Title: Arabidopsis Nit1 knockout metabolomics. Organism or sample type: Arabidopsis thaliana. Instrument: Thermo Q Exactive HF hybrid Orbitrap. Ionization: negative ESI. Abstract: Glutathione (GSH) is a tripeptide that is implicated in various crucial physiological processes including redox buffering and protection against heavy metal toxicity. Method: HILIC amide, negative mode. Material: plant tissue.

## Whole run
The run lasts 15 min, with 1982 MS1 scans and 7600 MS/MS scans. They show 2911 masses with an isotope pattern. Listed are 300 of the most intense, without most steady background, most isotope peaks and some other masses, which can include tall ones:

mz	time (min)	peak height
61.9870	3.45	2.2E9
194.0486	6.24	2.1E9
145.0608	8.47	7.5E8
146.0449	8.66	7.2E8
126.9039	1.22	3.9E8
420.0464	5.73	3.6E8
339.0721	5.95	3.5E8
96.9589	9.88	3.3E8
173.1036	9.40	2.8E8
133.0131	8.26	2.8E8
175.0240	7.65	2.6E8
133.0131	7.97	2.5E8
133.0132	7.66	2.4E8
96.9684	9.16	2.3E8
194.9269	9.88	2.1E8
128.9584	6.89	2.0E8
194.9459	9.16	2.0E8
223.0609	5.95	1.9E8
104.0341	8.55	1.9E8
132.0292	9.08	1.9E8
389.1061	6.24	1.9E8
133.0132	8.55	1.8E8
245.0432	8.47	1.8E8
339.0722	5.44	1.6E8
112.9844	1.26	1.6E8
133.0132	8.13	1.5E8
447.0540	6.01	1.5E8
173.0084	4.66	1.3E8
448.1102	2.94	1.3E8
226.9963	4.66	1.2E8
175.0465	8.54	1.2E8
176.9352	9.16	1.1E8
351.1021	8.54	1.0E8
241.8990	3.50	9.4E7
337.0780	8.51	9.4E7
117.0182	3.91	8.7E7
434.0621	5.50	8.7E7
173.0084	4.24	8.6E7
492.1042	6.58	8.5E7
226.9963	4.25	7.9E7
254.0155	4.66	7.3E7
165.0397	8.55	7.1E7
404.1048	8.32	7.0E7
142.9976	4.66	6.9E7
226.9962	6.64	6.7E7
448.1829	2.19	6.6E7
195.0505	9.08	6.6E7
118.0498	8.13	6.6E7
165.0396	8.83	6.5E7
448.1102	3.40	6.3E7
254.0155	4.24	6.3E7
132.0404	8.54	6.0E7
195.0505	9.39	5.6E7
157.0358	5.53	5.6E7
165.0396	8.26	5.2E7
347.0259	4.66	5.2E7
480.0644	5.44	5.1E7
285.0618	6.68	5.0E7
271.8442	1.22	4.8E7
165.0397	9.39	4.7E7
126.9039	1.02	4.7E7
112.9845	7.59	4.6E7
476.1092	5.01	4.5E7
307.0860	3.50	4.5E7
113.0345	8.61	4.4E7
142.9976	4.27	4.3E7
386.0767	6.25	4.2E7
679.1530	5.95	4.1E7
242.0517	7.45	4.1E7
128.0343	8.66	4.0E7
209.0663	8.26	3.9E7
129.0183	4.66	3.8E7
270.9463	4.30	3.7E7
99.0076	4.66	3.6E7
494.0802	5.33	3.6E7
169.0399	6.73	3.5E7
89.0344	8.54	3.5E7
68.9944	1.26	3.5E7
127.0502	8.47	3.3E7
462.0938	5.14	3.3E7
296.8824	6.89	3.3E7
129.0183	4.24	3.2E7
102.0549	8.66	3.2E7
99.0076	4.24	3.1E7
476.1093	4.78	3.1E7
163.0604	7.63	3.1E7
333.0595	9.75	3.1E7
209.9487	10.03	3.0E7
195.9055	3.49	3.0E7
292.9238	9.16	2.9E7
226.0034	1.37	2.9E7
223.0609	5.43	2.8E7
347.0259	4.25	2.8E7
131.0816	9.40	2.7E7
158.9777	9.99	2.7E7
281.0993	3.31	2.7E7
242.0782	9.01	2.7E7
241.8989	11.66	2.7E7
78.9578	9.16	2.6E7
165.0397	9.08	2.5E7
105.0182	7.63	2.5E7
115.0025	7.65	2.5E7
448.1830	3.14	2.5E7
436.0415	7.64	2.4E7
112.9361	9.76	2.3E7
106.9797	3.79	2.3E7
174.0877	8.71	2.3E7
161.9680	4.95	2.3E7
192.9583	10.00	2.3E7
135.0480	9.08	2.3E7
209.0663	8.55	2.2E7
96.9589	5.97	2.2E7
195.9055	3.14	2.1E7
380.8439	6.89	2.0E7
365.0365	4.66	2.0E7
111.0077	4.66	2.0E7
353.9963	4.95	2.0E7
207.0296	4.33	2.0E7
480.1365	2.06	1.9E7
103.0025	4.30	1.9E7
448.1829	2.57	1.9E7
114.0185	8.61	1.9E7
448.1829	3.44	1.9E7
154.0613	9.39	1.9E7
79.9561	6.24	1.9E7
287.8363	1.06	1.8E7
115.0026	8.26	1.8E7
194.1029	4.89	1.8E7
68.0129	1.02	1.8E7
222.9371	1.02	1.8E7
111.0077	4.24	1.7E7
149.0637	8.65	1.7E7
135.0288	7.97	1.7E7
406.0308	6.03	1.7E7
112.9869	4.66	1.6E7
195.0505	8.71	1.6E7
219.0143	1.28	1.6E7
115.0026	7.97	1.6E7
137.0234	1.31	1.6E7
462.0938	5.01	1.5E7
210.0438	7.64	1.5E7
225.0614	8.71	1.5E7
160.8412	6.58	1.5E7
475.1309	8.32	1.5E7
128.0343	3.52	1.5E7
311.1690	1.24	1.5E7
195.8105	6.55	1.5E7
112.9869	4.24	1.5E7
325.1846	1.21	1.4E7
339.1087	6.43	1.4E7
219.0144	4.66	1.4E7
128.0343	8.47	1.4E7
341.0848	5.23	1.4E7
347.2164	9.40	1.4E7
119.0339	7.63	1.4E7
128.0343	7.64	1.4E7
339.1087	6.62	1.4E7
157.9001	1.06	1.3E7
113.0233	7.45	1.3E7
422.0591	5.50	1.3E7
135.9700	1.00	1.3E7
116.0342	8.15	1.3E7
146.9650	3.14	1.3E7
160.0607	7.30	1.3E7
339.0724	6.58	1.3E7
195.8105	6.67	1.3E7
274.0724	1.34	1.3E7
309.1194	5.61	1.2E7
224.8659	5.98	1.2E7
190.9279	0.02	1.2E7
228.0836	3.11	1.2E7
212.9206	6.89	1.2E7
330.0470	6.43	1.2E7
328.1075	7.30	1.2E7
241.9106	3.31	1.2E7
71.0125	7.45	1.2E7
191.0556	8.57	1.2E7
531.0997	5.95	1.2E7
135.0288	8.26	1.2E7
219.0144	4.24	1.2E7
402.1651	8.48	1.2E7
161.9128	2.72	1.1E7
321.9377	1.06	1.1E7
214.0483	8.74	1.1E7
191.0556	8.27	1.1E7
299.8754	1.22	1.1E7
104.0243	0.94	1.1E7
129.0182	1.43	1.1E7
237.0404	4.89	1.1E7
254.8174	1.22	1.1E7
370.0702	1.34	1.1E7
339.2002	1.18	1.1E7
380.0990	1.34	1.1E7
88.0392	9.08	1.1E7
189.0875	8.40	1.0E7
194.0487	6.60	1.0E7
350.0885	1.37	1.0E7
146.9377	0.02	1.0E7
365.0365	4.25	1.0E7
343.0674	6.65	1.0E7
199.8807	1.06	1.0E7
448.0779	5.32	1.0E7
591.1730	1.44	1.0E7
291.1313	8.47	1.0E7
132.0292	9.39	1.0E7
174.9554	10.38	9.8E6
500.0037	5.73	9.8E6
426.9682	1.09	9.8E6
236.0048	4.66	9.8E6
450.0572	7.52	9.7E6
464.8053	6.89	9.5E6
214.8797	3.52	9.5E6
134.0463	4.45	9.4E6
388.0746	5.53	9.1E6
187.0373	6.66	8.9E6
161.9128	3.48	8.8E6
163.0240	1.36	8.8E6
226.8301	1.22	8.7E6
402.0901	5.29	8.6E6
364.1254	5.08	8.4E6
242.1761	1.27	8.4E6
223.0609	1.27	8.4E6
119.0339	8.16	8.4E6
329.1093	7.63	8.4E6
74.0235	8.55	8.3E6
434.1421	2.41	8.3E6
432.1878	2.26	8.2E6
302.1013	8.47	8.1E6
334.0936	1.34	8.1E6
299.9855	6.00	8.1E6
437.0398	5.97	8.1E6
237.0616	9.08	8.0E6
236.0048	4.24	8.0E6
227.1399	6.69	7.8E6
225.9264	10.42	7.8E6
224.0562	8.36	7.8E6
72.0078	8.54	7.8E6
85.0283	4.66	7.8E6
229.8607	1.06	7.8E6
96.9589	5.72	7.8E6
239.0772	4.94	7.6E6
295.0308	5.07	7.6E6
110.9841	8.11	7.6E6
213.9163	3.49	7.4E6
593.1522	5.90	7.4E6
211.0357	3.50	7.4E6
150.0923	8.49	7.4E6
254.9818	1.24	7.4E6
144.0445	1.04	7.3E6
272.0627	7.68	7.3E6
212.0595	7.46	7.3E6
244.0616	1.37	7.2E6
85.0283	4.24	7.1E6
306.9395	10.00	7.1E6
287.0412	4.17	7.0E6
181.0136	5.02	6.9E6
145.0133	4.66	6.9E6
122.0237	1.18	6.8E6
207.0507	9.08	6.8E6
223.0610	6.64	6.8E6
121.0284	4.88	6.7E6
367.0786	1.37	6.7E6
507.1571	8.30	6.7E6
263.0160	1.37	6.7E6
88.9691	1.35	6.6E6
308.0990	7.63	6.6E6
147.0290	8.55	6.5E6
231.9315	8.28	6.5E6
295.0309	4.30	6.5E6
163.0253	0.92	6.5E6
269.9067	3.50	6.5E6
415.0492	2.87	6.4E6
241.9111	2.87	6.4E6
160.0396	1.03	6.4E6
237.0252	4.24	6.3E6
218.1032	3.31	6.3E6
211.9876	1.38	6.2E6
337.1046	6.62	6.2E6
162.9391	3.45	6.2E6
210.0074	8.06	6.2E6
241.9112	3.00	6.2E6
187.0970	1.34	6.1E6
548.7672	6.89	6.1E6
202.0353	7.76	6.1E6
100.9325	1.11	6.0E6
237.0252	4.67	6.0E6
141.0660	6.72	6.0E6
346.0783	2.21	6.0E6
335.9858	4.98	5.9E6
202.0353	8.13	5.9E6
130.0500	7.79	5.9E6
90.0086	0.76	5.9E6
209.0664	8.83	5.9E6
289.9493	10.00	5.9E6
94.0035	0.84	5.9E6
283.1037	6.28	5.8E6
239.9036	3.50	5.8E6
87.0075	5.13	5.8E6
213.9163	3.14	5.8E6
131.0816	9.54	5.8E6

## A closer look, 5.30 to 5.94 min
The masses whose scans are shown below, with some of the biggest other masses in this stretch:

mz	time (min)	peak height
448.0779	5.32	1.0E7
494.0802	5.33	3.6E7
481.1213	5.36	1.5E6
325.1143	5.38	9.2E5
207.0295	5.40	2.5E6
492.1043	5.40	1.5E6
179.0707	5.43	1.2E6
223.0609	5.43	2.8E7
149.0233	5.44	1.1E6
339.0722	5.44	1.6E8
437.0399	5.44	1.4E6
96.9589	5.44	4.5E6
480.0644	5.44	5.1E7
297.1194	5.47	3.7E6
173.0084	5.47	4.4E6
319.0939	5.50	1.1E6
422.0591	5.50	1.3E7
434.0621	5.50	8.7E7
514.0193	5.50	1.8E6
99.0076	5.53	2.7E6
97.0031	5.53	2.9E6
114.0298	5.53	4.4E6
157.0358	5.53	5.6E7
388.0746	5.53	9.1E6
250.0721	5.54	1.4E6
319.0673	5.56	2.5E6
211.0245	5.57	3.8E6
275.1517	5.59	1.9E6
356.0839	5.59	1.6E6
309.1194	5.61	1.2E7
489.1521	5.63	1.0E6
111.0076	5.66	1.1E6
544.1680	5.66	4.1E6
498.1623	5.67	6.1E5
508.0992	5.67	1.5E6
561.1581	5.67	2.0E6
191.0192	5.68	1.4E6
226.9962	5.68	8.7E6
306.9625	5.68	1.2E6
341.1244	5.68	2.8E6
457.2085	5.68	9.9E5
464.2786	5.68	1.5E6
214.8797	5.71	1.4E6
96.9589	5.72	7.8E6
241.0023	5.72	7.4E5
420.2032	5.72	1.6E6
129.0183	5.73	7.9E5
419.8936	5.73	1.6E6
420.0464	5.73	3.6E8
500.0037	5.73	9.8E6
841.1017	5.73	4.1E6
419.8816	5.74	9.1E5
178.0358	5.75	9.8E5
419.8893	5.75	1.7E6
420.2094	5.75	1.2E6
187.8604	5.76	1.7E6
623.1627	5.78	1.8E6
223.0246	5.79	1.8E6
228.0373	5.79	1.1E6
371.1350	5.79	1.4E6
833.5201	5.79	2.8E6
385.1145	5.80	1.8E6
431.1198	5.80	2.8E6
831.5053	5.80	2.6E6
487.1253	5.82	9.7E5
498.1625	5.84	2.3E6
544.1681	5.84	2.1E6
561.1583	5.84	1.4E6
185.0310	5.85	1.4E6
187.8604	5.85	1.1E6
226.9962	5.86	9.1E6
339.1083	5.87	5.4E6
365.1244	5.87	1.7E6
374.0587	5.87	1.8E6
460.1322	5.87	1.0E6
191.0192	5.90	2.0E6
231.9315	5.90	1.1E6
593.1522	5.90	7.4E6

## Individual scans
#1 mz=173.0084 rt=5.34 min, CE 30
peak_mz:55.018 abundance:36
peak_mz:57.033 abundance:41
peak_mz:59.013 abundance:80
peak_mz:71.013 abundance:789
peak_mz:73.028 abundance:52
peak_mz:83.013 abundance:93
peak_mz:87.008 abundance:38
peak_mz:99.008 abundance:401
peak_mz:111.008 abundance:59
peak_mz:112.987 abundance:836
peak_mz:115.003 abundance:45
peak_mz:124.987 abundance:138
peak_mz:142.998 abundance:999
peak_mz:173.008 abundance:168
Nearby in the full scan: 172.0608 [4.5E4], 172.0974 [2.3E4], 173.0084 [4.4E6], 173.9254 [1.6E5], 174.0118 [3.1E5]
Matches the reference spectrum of Dehydroascorbic acid. Formula C6H6O6, ion [M-H]-, structure O=C1OC(C(O)CO)C(=O)C1=O.
Fragment ions: 173.008 C6H5O6- (precursor); 142.998 C5H3O5- (CH2O lost); 115.003 C4H3O4- (C2H2O2 lost); 112.987 C4HO4- (C2H4O2 lost); 111.008 C5H3O3- (CH2O3 lost); 99.008 C4H3O3- (C2H2O3 lost); 87.008 C3H3O3- (C3H2O3 lost); 83.013 C4H3O2- (C2H2O4 lost); 73.028 C3H5O2- (C3O4 lost); 71.013 C3H3O2-; 59.013 C2H3O2- acetate or sugar cross-ring ion; 57.033 C3H5O-; 55.018 C3H3O-

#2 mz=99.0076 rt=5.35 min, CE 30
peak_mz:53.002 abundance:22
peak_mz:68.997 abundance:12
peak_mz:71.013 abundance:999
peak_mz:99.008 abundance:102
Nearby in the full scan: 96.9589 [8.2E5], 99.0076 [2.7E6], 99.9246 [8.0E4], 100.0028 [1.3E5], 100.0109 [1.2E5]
The ion is C4H3O3-. Confidence 1.00.
Fragment ions: 99.008 C4H3O3- (precursor); 71.013 C3H3O2- (CO lost)

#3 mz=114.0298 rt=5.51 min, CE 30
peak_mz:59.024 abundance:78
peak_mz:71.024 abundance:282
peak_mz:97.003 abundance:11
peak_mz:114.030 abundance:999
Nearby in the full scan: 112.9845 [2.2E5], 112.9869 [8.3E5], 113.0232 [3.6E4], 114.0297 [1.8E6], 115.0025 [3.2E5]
Likely formula C3H5N3O2 ([M-H]-, ion C3H4N3O2-). Confidence 0.91.
Fragment ions: 114.030 C3H4N3O2- (precursor); 71.024 C2H3N2O- (HNCO lost)
Possible structures for C3H5N3O2 [M-H]- (probability): 32% 1-Aminohydantoin, NN1CC(=O)NC1=O; 68% other

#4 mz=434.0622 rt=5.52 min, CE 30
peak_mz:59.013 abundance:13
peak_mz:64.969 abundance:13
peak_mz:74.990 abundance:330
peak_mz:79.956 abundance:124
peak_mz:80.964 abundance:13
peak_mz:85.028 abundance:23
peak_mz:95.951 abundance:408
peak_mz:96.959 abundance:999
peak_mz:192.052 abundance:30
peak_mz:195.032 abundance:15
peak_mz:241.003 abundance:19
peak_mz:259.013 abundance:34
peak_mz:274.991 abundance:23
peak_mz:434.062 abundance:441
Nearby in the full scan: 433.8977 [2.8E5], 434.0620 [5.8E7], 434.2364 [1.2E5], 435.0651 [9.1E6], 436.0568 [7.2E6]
The ion is C13H24NO9S3-. Confidence 0.99.
Fragment ions: 434.062 C13H24NO9S3- (precursor); 96.959 HO4S-; 74.990 C2H3OS-

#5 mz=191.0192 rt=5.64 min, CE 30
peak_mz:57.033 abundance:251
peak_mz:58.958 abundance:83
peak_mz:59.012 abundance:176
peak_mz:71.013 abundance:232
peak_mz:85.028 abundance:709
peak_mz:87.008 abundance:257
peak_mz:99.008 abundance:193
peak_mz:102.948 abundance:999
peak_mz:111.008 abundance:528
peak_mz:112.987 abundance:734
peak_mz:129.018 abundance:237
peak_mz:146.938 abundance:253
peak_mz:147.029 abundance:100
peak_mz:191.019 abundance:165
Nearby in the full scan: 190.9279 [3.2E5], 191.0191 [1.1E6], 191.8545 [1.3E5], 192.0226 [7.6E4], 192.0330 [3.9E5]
The ion is C6H7O7-. Confidence 0.96.
Fragment ions: 191.019 C6H7O7- (precursor); 147.029 C5H7O5- (CO2 lost); 129.018 C5H5O4- (CH2O3 lost); 112.987 C4HO4- (C2H6O3 lost); 111.008 C5H3O3- (CH4O4 lost); 99.008 C4H3O3- (C2H4O4 lost); 87.008 C3H3O3-; 85.028 C4H5O2-; 71.013 C3H3O2-; 59.012 C2H3O2-; 57.033 C3H5O-

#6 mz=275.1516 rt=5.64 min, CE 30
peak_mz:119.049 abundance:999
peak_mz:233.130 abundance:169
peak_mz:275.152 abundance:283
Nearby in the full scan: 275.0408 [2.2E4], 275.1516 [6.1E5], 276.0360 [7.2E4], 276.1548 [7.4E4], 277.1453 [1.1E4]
Likely Coumaroyl agmatine, NC(N)=NCCCCNC(=O)C=Cc1ccc(O)cc1 (C14H20N4O2, [M-H]-). Confidence 0.76.
Fragment ions: 275.152 C14H19N4O2- (precursor); 233.130 C13H17N2O2- (CH2N2 lost); 119.049 C8H7O-
Possible structures for C14H20N4O2 [M-H]- (probability): 76% Coumaroyl agmatine, NC(N)=NCCCCNC(=O)C=Cc1ccc(O)cc1; 24% other

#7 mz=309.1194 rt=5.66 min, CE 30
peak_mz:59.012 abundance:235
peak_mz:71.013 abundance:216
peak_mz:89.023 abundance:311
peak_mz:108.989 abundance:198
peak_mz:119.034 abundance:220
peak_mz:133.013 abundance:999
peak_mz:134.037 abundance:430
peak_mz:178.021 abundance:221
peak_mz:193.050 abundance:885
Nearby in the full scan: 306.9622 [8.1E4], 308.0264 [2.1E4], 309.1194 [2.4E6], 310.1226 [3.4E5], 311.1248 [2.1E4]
Tentative composition C12H21O9-. This scan alone may not settle the call. Confidence 0.82.
Fragment ions: 193.050 C10H9O4-; 133.013 C4H5O5-; 119.034 C4H7O4-; 89.023 C3H5O3-; 71.013 C3H3O2-; 59.012 C2H3O2-

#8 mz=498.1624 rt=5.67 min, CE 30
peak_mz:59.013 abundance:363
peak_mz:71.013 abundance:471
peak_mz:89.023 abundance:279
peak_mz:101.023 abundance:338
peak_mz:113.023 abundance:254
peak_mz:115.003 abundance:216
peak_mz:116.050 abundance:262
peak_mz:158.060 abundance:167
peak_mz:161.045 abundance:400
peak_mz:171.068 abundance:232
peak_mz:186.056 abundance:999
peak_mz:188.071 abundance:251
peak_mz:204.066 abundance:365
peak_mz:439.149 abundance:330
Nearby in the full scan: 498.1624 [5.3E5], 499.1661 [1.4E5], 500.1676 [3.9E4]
Likely formula C22H29NO12 ([M-H]-, ion C22H28NO12-). Confidence 0.82.
Fragment ions: 204.066 C11H10NO3-; 188.071 C11H10NO2-; 186.056 C11H8NO2-; 161.045 C6H9O5-; 158.060 C10H8NO-; 116.050 C8H6N-; 115.003 C4H3O4-; 113.023 C5H5O3-; 101.023 C4H5O3-; 89.023 C3H5O3-; 71.013 C3H3O2-; 59.013 C2H3O2-
Possible structures for C22H29NO12 [M-H]- (probability): 14% COn1cc(CC2(O)C(=O)OC(C(CO)OC3OC(CO)C(O)C(O)C3O)C2O)c2ccccc21; 4% O=C1OC(C(OC2OC(CO)C(O)C(O)C2O)C(O)CO)C(O)C1(O)Cc1c[nH]c2ccccc12 (in silico); 82% other

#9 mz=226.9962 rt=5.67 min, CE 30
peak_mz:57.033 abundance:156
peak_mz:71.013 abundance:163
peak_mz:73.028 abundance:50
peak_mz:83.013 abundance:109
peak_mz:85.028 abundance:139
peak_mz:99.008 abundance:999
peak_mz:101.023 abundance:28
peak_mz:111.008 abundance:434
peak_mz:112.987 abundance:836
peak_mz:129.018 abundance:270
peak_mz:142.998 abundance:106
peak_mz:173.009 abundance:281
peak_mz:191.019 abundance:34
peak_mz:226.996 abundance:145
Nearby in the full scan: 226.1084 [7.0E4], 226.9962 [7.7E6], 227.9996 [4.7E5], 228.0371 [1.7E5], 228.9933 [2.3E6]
Likely formula C6H9ClO7 ([M-H]-, ion C6H8ClO7-). Confidence 0.81.
Fragment ions: 226.996 C6H8ClO7- (precursor); 173.009 C6H5O6-; 142.998 C5H3O5-; 129.018 C5H5O4- (CH3ClO3 lost); 112.987 C4HO4-; 111.008 C5H3O3-; 99.008 C4H3O3-; 85.028 C4H5O2-; 83.013 C4H3O2-; 73.028 C3H5O2-; 71.013 C3H3O2-; 57.033 C3H5O-
Possible structures (probability): 8% O=C1OC(C(O)CO)C2(O)OC12O as [M+Cl]-; 7% 5-[(1S)-1,2-dihydroxyethyl]-4-hydroperoxyoxolane-2,3-dione, O=C1OC(C(O)CO)C(OO)C1=O as [M+Cl]-; 6% 5-[(1S)-1,2-dihydroxyethyl]-3,3-dihydroxyoxolane-2,4-dione, O=C1OC(C(O)CO)C(=O)C1(O)O as [M+Cl]-; 4% O=C(O)C(O)C(O)C(Cl)C(O)C(=O)O as [M-H]- (in silico); 75% other

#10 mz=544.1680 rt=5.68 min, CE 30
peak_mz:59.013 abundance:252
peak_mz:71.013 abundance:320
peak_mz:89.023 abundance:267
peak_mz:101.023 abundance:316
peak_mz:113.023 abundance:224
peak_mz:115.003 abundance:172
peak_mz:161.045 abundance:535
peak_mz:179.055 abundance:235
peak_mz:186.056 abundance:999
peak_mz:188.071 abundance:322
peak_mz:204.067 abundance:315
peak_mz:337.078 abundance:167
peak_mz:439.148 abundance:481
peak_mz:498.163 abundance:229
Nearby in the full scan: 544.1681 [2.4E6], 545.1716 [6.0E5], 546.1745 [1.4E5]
Elutes with scan 8, and the two masses fit one molecule, C22H29NO12, as [M-H]- there and [M+HCOO]- here. That would make the ion C23H30NO14-.
Fragment ions: 204.067 C11H10NO3-; 188.071 C11H10NO2-; 186.056 C11H8NO2-; 179.055 C6H11O6-; 161.045 C6H9O5-; 115.003 C4H3O4-; 113.023 C5H5O3-; 101.023 C4H5O3-; 89.023 C3H5O3-; 71.013 C3H3O2-; 59.013 C2H3O2-

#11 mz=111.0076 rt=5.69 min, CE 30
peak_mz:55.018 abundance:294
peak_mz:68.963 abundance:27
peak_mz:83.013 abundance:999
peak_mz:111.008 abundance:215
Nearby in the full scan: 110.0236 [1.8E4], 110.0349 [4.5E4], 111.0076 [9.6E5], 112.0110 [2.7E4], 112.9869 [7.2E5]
Tentative composition C5H3O3-. Confidence 0.54.
Fragment ions: 111.008 C5H3O3- (precursor); 83.013 C4H3O2- (CO lost); 55.018 C3H3O- (C2O2 lost)
Possible structures for C5H4O3 [M-H]- (probability): 14% 3-hydroxy-2H-pyran-2-one, O=c1occcc1O; 86% other

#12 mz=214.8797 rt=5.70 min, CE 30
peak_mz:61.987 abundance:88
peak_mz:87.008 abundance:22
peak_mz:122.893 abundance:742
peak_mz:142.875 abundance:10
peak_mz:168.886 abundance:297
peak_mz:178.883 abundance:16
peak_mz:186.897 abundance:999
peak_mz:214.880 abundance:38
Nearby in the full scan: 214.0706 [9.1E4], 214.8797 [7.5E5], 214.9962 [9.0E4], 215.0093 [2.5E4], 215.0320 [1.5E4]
Reads as inorganic or metal-containing ion. Confidence 0.80.

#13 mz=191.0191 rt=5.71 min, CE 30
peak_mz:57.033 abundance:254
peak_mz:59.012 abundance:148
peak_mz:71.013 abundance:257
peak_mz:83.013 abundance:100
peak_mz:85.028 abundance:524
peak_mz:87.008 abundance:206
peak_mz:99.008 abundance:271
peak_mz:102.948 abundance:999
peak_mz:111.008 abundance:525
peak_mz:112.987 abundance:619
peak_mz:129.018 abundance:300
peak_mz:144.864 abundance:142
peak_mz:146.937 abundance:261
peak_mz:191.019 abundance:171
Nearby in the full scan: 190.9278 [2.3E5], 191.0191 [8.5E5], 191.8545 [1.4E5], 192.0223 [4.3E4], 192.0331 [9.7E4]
The ion is C6H7O7-. Confidence 0.96.
Fragment ions: 191.019 C6H7O7- (precursor); 129.018 C5H5O4- (CH2O3 lost); 112.987 C4HO4- (C2H6O3 lost); 111.008 C5H3O3- (CH4O4 lost); 99.008 C4H3O3- (C2H4O4 lost); 87.008 C3H3O3-; 85.028 C4H5O2-; 83.013 C4H3O2-; 71.013 C3H3O2-; 59.012 C2H3O2-; 57.033 C3H5O-

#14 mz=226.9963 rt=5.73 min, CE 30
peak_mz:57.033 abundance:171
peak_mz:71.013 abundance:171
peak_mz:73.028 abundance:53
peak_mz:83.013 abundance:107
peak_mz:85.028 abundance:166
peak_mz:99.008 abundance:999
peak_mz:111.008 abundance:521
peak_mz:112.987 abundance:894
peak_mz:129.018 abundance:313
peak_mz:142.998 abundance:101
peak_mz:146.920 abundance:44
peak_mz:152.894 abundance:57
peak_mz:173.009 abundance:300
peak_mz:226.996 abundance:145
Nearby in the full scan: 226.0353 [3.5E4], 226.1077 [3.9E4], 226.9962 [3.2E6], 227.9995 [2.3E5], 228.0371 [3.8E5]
Likely formula C6H9ClO7 ([M-H]-, ion C6H8ClO7-). Confidence 0.81.
Fragment ions: 226.996 C6H8ClO7- (precursor); 173.009 C6H5O6-; 142.998 C5H3O5-; 129.018 C5H5O4- (CH3ClO3 lost); 112.987 C4HO4-; 111.008 C5H3O3-; 99.008 C4H3O3-; 85.028 C4H5O2-; 83.013 C4H3O2-; 73.028 C3H5O2-; 71.013 C3H3O2-; 57.033 C3H5O-
Possible structures (probability): 8% O=C1OC(C(O)CO)C2(O)OC12O as [M+Cl]-; 7% 5-[(1S)-1,2-dihydroxyethyl]-4-hydroperoxyoxolane-2,3-dione, O=C1OC(C(O)CO)C(OO)C1=O as [M+Cl]-; 6% 5-[(1S)-1,2-dihydroxyethyl]-3,3-dihydroxyoxolane-2,4-dione, O=C1OC(C(O)CO)C(=O)C1(O)O as [M+Cl]-; 4% O=C(O)C(O)C(O)C(Cl)C(O)C(=O)O as [M-H]- (in silico); 75% other

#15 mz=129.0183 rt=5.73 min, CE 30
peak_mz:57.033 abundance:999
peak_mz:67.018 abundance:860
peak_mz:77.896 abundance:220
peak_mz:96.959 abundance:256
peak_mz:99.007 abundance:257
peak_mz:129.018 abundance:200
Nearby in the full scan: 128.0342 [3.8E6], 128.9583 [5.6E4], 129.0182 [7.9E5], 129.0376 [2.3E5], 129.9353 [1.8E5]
Tentative composition C5H5O4-. Confidence 0.85.
Fragment ions: 129.018 C5H5O4- (precursor); 99.007 C4H3O3- (CH2O lost); 67.018 C4H3O- (CH2O3 lost); 57.033 C3H5O- (C2O3 lost)

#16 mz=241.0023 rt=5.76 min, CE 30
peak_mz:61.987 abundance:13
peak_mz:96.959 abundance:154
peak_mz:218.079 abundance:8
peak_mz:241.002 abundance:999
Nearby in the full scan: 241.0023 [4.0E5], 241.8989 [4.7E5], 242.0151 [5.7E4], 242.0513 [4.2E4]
Likely formula C6H10O8S ([M-H]-, ion C6H9O8S-). Confidence 0.87.
Fragment ions: 241.002 C6H9O8S- (precursor); 96.959 HO4S-
Possible structures for C6H10O8S [M-H]- (probability): 6% O=CC(OS(=O)(=O)O)C1OCC(O)C1O; 5% O=CC(OS(=O)(=O)O)C1OC(CO)C1O; 89% other

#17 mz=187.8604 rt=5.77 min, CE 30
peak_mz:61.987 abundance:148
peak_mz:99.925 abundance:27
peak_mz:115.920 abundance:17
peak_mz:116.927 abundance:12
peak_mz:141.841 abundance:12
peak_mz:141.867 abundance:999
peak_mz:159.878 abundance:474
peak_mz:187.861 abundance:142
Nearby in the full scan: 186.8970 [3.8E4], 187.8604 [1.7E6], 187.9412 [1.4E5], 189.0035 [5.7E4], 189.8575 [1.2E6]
Reads as inorganic or metal-containing ion. Confidence 0.80.

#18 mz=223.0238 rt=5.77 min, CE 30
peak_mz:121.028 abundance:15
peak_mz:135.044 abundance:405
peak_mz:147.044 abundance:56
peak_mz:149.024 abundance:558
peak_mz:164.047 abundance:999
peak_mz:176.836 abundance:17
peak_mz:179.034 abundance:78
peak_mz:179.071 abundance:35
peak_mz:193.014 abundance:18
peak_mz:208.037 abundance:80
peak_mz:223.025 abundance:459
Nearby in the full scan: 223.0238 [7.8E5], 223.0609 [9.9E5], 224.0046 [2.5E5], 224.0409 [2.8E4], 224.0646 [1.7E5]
Likely formula C10H8O6 ([M-H]-, ion C10H7O6-). The spectrum may be mixed.

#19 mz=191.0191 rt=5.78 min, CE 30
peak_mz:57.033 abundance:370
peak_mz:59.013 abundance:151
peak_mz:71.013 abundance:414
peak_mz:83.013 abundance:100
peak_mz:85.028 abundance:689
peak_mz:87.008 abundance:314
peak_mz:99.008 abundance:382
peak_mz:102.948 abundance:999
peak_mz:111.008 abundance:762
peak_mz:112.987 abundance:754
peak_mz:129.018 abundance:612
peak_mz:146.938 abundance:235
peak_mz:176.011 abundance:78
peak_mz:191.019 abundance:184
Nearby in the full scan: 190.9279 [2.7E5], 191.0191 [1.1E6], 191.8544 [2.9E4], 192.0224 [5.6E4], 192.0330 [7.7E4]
The ion is C6H7O7-. Confidence 0.96.
Fragment ions: 191.019 C6H7O7- (precursor); 129.018 C5H5O4- (CH2O3 lost); 112.987 C4HO4- (C2H6O3 lost); 111.008 C5H3O3- (CH4O4 lost); 99.008 C4H3O3- (C2H4O4 lost); 87.008 C3H3O3-; 85.028 C4H5O2-; 83.013 C4H3O2-; 71.013 C3H3O2-; 59.013 C2H3O2-; 57.033 C3H5O-

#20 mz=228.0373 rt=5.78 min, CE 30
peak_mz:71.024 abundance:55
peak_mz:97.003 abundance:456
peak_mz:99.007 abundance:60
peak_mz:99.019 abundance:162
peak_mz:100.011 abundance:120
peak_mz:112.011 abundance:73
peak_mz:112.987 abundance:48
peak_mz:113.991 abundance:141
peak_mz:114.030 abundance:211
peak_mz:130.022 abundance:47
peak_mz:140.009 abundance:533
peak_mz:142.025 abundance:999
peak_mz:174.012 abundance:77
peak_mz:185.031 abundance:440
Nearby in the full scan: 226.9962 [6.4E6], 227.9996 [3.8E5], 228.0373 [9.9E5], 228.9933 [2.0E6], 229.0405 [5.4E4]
Tentative composition C6H6N5O5-. Confidence 0.71.
Fragment ions: 185.031 C5H5N4O4- (HNCO lost); 142.025 C4H4N3O3- (C2H2N2O2 lost); 140.009 C4H2N3O3- (C2H4N2O2 lost); 114.030 C3H4N3O2-; 99.019 C3H3N2O2-; 97.003 C3HN2O2-; 71.024 C2H3N2O-

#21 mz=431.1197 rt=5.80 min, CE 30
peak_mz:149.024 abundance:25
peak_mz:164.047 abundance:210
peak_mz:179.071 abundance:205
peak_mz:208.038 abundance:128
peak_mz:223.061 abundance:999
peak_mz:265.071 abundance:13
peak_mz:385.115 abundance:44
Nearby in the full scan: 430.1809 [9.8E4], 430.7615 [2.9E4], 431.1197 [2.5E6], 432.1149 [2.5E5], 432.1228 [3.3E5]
The ion is C18H23O12-. Confidence 1.00. Class: Organooxygen compounds.
Fragment ions: 223.061 C11H11O5-; 179.071 C10H11O3-

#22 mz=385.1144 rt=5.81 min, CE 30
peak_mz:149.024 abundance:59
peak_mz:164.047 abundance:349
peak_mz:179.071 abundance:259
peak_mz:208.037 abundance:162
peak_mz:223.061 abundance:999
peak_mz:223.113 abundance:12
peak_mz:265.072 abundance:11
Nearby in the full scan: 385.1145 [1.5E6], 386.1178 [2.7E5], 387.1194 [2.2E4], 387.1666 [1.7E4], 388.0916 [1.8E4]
Tentatively Sinapic acid O-glucoside, COc1cc(C=CC(=O)O)cc(OC)c1OC1OC(CO)C(O)C(O)C1O or a related isomer (C17H22O10, [M-H]-). Confidence 0.53.
Fragment ions: 223.061 C11H11O5-; 179.071 C10H11O3-; 149.024 C8H5O3-
Possible structures for C17H22O10 [M-H]- (probability): 30% Sinapic acid O-glucoside, COc1cc(C=CC(=O)O)cc(OC)c1OC1OC(CO)C(O)C(O)C1O; 16% Sinapoylhexoside, COc1cc(C=CC(=O)OC2OC(CO)C(O)C(O)C2O)cc(OC)c1O; 54% other

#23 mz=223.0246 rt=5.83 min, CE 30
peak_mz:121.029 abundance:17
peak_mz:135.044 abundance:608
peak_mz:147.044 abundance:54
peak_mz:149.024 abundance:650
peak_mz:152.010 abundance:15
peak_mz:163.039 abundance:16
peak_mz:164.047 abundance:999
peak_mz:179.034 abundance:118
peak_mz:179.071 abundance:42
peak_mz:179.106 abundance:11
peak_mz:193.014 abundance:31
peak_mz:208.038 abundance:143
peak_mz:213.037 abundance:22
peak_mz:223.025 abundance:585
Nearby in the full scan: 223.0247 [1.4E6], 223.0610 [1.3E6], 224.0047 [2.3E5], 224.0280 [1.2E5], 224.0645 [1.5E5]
Likely formula C10H8O6 ([M-H]-, ion C10H7O6-). Confidence 0.96.
Fragment ions: 223.025 C10H7O6- (precursor); 179.034 C9H7O4- (CO2 lost); 149.024 C8H5O3- (C2H2O3 lost); 135.044 C8H7O2- (C2O4 lost)

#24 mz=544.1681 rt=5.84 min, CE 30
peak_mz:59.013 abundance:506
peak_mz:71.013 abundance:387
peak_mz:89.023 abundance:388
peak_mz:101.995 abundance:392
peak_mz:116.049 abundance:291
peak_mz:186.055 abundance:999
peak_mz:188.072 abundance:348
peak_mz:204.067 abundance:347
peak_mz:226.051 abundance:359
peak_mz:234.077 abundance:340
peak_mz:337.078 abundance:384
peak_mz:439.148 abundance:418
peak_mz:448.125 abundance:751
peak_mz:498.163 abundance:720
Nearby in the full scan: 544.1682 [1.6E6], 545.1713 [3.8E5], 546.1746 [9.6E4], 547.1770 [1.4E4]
Tentative composition C23H30NO14-. Confidence 0.56.
Fragment ions: 448.125 C21H22NO10-; 234.077 C12H12NO4-; 226.051 C13H8NO3-; 204.067 C11H10NO3-; 188.072 C11H10NO2-; 186.055 C11H8NO2-; 116.049 C8H6N-; 89.023 C3H5O3-; 71.013 C3H3O2-; 59.013 C2H3O2-

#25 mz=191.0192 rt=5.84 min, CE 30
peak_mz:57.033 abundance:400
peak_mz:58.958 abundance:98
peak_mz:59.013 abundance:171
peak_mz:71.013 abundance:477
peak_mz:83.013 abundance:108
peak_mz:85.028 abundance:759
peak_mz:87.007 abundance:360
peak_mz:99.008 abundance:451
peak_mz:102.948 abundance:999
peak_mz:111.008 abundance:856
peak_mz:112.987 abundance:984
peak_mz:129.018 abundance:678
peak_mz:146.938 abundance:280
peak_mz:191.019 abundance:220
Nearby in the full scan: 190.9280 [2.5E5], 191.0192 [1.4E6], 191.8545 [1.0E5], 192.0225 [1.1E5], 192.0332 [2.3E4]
The ion is C6H7O7-. Confidence 0.96.
Fragment ions: 191.019 C6H7O7- (precursor); 129.018 C5H5O4- (CH2O3 lost); 112.987 C4HO4- (C2H6O3 lost); 111.008 C5H3O3- (CH4O4 lost); 99.008 C4H3O3- (C2H4O4 lost); 87.007 C3H3O3-; 85.028 C4H5O2-; 83.013 C4H3O2-; 71.013 C3H3O2-; 59.013 C2H3O2-; 57.033 C3H5O-

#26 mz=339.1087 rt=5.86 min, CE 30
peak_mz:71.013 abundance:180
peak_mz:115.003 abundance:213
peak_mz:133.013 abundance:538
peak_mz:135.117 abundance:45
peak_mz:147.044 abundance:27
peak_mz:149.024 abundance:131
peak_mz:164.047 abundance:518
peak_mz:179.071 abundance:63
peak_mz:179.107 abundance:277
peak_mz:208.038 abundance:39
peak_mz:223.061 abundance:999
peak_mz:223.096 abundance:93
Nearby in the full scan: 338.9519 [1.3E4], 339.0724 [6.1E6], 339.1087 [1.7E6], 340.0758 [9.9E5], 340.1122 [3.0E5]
Likely formula C16H20O8 ([M-H]-, ion C16H19O8-). Confidence 0.86. The spectrum may be mixed.
Fragment ions: 223.096 C12H15O4-; 223.061 C11H11O5-; 179.107 C11H15O2-; 179.071 C10H11O3-; 149.024 C8H5O3-; 135.117 C10H15-; 133.013 C4H5O5-; 115.003 C4H3O4-; 71.013 C3H3O2-

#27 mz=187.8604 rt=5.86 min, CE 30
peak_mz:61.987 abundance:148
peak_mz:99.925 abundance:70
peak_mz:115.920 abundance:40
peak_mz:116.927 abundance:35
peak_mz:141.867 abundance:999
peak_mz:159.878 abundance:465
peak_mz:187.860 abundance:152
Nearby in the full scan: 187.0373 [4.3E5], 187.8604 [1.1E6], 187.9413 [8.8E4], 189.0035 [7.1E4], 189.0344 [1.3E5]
Reads as inorganic or metal-containing ion. Confidence 0.80.

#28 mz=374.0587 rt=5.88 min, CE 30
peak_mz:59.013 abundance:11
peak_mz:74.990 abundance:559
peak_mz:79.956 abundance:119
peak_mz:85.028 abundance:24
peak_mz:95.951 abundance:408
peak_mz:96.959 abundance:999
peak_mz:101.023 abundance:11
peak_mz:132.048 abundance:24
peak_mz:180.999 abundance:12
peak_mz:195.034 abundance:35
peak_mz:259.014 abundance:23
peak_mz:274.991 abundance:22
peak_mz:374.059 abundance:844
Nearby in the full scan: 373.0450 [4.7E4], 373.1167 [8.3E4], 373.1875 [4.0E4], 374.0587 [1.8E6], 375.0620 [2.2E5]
Likely formula C11H21NO9S2 ([M-H]-, ion C11H20NO9S2-). Confidence 1.00.
Fragment ions: 374.059 C11H20NO9S2- (precursor); 96.959 HO4S-; 74.990 C2H3OS-
Possible structures for C11H21NO9S2 [M-H]- (probability): 13% CCC(C)C(=NOS(=O)(=O)O)SC1OC(CO)C(O)C(O)C1O; 11% Butyl glucosinolate, CCCCC(=NOS(=O)(=O)O)SC1OC(CO)C(O)C(O)C1O; 3% 2-Methylpropyl glucosinolate, CC(C)CC(=NOS(=O)(=O)O)SC1OC(CO)C(O)C(O)C1O; 73% other

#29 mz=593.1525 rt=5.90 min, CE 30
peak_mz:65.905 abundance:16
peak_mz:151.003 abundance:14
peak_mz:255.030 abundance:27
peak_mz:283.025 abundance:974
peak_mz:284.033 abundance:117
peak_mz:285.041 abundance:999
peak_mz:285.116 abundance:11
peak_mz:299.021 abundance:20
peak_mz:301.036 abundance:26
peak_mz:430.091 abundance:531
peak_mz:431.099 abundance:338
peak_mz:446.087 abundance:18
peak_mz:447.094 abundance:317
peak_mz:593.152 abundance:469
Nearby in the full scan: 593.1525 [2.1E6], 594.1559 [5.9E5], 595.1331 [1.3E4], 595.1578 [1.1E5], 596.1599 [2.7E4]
[M-H]- of Kaempferol-3-O-glucoside-7-O-rhamnoside (C27H30O15); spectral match. CC1OC(Oc2cc(O)c3c(=O)c(OC4OC(CO)C(O)C(O)C4O)c(-c4ccc(O)cc4)oc3c2)C(O)C(O)C1O A positional isomer or stereoisomer could give the same spectrum.
Fragment ions: 593.152 C27H29O15- (precursor); 447.094 C21H19O11-; 285.041 C15H9O6-

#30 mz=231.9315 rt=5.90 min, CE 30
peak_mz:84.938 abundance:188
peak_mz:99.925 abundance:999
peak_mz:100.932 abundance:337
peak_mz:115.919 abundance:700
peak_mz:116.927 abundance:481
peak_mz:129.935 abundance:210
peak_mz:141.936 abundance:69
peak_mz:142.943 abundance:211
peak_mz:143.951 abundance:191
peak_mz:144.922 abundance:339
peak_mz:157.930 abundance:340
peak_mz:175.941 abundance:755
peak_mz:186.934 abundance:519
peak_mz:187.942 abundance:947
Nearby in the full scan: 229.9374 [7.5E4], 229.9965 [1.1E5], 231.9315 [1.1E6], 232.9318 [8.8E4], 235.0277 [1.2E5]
Reads as inorganic or metal-containing ion. Confidence 0.80.

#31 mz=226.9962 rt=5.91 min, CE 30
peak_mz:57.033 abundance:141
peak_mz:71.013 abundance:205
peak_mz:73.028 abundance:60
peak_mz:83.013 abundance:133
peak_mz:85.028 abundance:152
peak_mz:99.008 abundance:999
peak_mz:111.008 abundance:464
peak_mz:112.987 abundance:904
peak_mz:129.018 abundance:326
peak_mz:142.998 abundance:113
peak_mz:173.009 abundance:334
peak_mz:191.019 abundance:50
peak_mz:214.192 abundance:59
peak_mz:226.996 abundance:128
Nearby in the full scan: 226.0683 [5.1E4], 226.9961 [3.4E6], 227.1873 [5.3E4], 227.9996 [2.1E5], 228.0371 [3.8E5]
Likely formula C6H9ClO7 ([M-H]-, ion C6H8ClO7-). Confidence 0.81.
Fragment ions: 226.996 C6H8ClO7- (precursor); 191.019 C6H7O7- (HCl lost); 173.009 C6H5O6-; 142.998 C5H3O5-; 129.018 C5H5O4- (CH3ClO3 lost); 112.987 C4HO4-; 111.008 C5H3O3-; 99.008 C4H3O3-; 85.028 C4H5O2-; 83.013 C4H3O2-; 73.028 C3H5O2-; 71.013 C3H3O2-; 57.033 C3H5O-
Possible structures (probability): 8% O=C1OC(C(O)CO)C2(O)OC12O as [M+Cl]-; 7% 5-[(1S)-1,2-dihydroxyethyl]-4-hydroperoxyoxolane-2,3-dione, O=C1OC(C(O)CO)C(OO)C1=O as [M+Cl]-; 6% 5-[(1S)-1,2-dihydroxyethyl]-3,3-dihydroxyoxolane-2,4-dione, O=C1OC(C(O)CO)C(=O)C1(O)O as [M+Cl]-; 4% O=C(O)C(O)C(O)C(Cl)C(O)C(=O)O as [M-H]- (in silico); 75% other

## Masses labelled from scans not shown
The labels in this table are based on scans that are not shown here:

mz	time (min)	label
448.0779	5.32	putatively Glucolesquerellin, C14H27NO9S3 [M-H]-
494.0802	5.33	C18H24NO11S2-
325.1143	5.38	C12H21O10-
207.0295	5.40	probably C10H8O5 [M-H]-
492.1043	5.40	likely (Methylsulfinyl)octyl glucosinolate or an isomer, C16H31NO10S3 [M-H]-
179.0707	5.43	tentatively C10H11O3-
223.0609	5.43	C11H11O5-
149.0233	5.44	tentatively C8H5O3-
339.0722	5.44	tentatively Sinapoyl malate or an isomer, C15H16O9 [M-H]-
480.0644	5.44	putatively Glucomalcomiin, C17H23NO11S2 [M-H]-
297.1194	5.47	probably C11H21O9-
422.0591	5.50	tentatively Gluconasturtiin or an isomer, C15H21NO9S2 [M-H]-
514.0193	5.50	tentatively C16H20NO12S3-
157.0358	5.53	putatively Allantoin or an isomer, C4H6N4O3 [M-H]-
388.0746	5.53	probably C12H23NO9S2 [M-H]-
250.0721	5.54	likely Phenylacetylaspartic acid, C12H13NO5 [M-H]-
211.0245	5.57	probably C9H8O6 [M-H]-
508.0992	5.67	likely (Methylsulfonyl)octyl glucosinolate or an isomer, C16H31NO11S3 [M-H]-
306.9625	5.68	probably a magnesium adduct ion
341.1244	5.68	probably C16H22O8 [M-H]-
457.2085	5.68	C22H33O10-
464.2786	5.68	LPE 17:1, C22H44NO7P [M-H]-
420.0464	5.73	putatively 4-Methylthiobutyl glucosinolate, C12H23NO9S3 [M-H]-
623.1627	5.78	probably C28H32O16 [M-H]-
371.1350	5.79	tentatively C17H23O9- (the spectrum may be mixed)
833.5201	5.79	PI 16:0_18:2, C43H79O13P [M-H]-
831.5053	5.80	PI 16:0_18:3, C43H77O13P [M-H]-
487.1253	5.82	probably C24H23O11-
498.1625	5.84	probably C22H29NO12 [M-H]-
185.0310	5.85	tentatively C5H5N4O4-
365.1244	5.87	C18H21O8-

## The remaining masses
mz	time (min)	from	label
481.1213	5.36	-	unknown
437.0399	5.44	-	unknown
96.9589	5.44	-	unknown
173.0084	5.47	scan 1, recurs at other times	putatively Dehydroascorbic acid, C6H6O6 [M-H]- (perhaps background, or a peak's tail)
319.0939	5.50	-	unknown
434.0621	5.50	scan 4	C13H24NO9S3-
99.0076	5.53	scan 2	C4H3O3-
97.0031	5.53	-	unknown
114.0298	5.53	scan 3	probably C3H5N3O2 [M-H]-
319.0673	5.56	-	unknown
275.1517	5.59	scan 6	likely Coumaroyl agmatine, C14H20N4O2 [M-H]-
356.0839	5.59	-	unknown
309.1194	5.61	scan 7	tentatively C12H21O9-
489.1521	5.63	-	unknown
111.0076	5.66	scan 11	tentatively C5H3O3-
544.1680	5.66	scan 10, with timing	probably [M+HCOO]- of the molecule that gives 498.1623 (C22H29NO12)
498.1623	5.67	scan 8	probably C22H29NO12 [M-H]-
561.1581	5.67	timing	probably [M+NO3]- of the molecule that gives 498.1623 (C22H29NO12)
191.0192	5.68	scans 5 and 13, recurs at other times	C6H7O7- (perhaps background, or a peak's tail)
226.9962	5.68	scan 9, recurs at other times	probably C6H9ClO7 [M-H]- (perhaps background, or a peak's tail)
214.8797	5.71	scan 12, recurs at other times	probably an inorganic or metal-containing ion (perhaps background, or a peak's tail)
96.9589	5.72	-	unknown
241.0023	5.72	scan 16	probably C6H10O8S [M-H]-
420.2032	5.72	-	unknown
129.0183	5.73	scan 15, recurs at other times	tentatively C5H5O4- (perhaps background, or a peak's tail)
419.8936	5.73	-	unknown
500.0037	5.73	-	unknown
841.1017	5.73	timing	probably [2M-H]- of the molecule that gives 420.0464 (putatively 4-Methylthiobutyl glucosinolate)
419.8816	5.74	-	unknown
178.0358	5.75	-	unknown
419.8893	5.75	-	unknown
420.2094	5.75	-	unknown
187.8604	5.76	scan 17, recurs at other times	probably an inorganic or metal-containing ion (perhaps background, or a peak's tail)
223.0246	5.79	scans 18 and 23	probably C10H8O6 [M-H]- (the spectrum may be mixed)
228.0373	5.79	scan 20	tentatively C6H6N5O5-
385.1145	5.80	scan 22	tentatively Sinapic acid O-glucoside or an isomer, C17H22O10 [M-H]-
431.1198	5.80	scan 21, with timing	probably [M+HCOO]- of the molecule that gives 385.1145 (tentatively Sinapic acid O-glucoside or an isomer)
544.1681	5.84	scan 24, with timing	probably [M+HCOO]- of the molecule that gives 498.1625 (C22H29NO12)
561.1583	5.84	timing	probably [M+NO3]- of the molecule that gives 498.1625 (C22H29NO12)
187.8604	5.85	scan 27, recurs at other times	probably an inorganic or metal-containing ion (perhaps background, or a peak's tail)
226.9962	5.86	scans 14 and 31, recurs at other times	probably C6H9ClO7 [M-H]- (perhaps background, or a peak's tail)
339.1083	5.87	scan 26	probably C16H20O8 [M-H]- (the spectrum may be mixed)
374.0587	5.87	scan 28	probably C11H21NO9S2 [M-H]-
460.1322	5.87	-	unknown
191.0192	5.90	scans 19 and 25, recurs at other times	C6H7O7- (perhaps background, or a peak's tail)
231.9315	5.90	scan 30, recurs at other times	probably an inorganic or metal-containing ion (perhaps background, or a peak's tail)
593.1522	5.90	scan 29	putatively Kaempferol-3-O-glucoside-7-O-rhamnoside or an isomer, C27H30O15 [M-H]-

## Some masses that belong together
- At 5.67 min, 3 masses probably come from one molecule, C22H29NO12: 498.1623 [M-H]-, 544.1680 [M+HCOO]- and 561.1581 [M+NO3]-.
- At 5.73 min, 2 masses probably come from one molecule, putatively 4-Methylthiobutyl glucosinolate (C12H23NO9S3): 420.0464 [M-H]- and 841.1017 [2M-H]-.
- At 5.80 min, 2 masses probably come from one molecule, tentatively Sinapic acid O-glucoside or an isomer (C17H22O10): 385.1145 [M-H]- and 431.1198 [M+HCOO]-.
- At 5.84 min, 3 masses probably come from one molecule, C22H29NO12: 498.1625 [M-H]-, 544.1681 [M+HCOO]- and 561.1583 [M+NO3]-.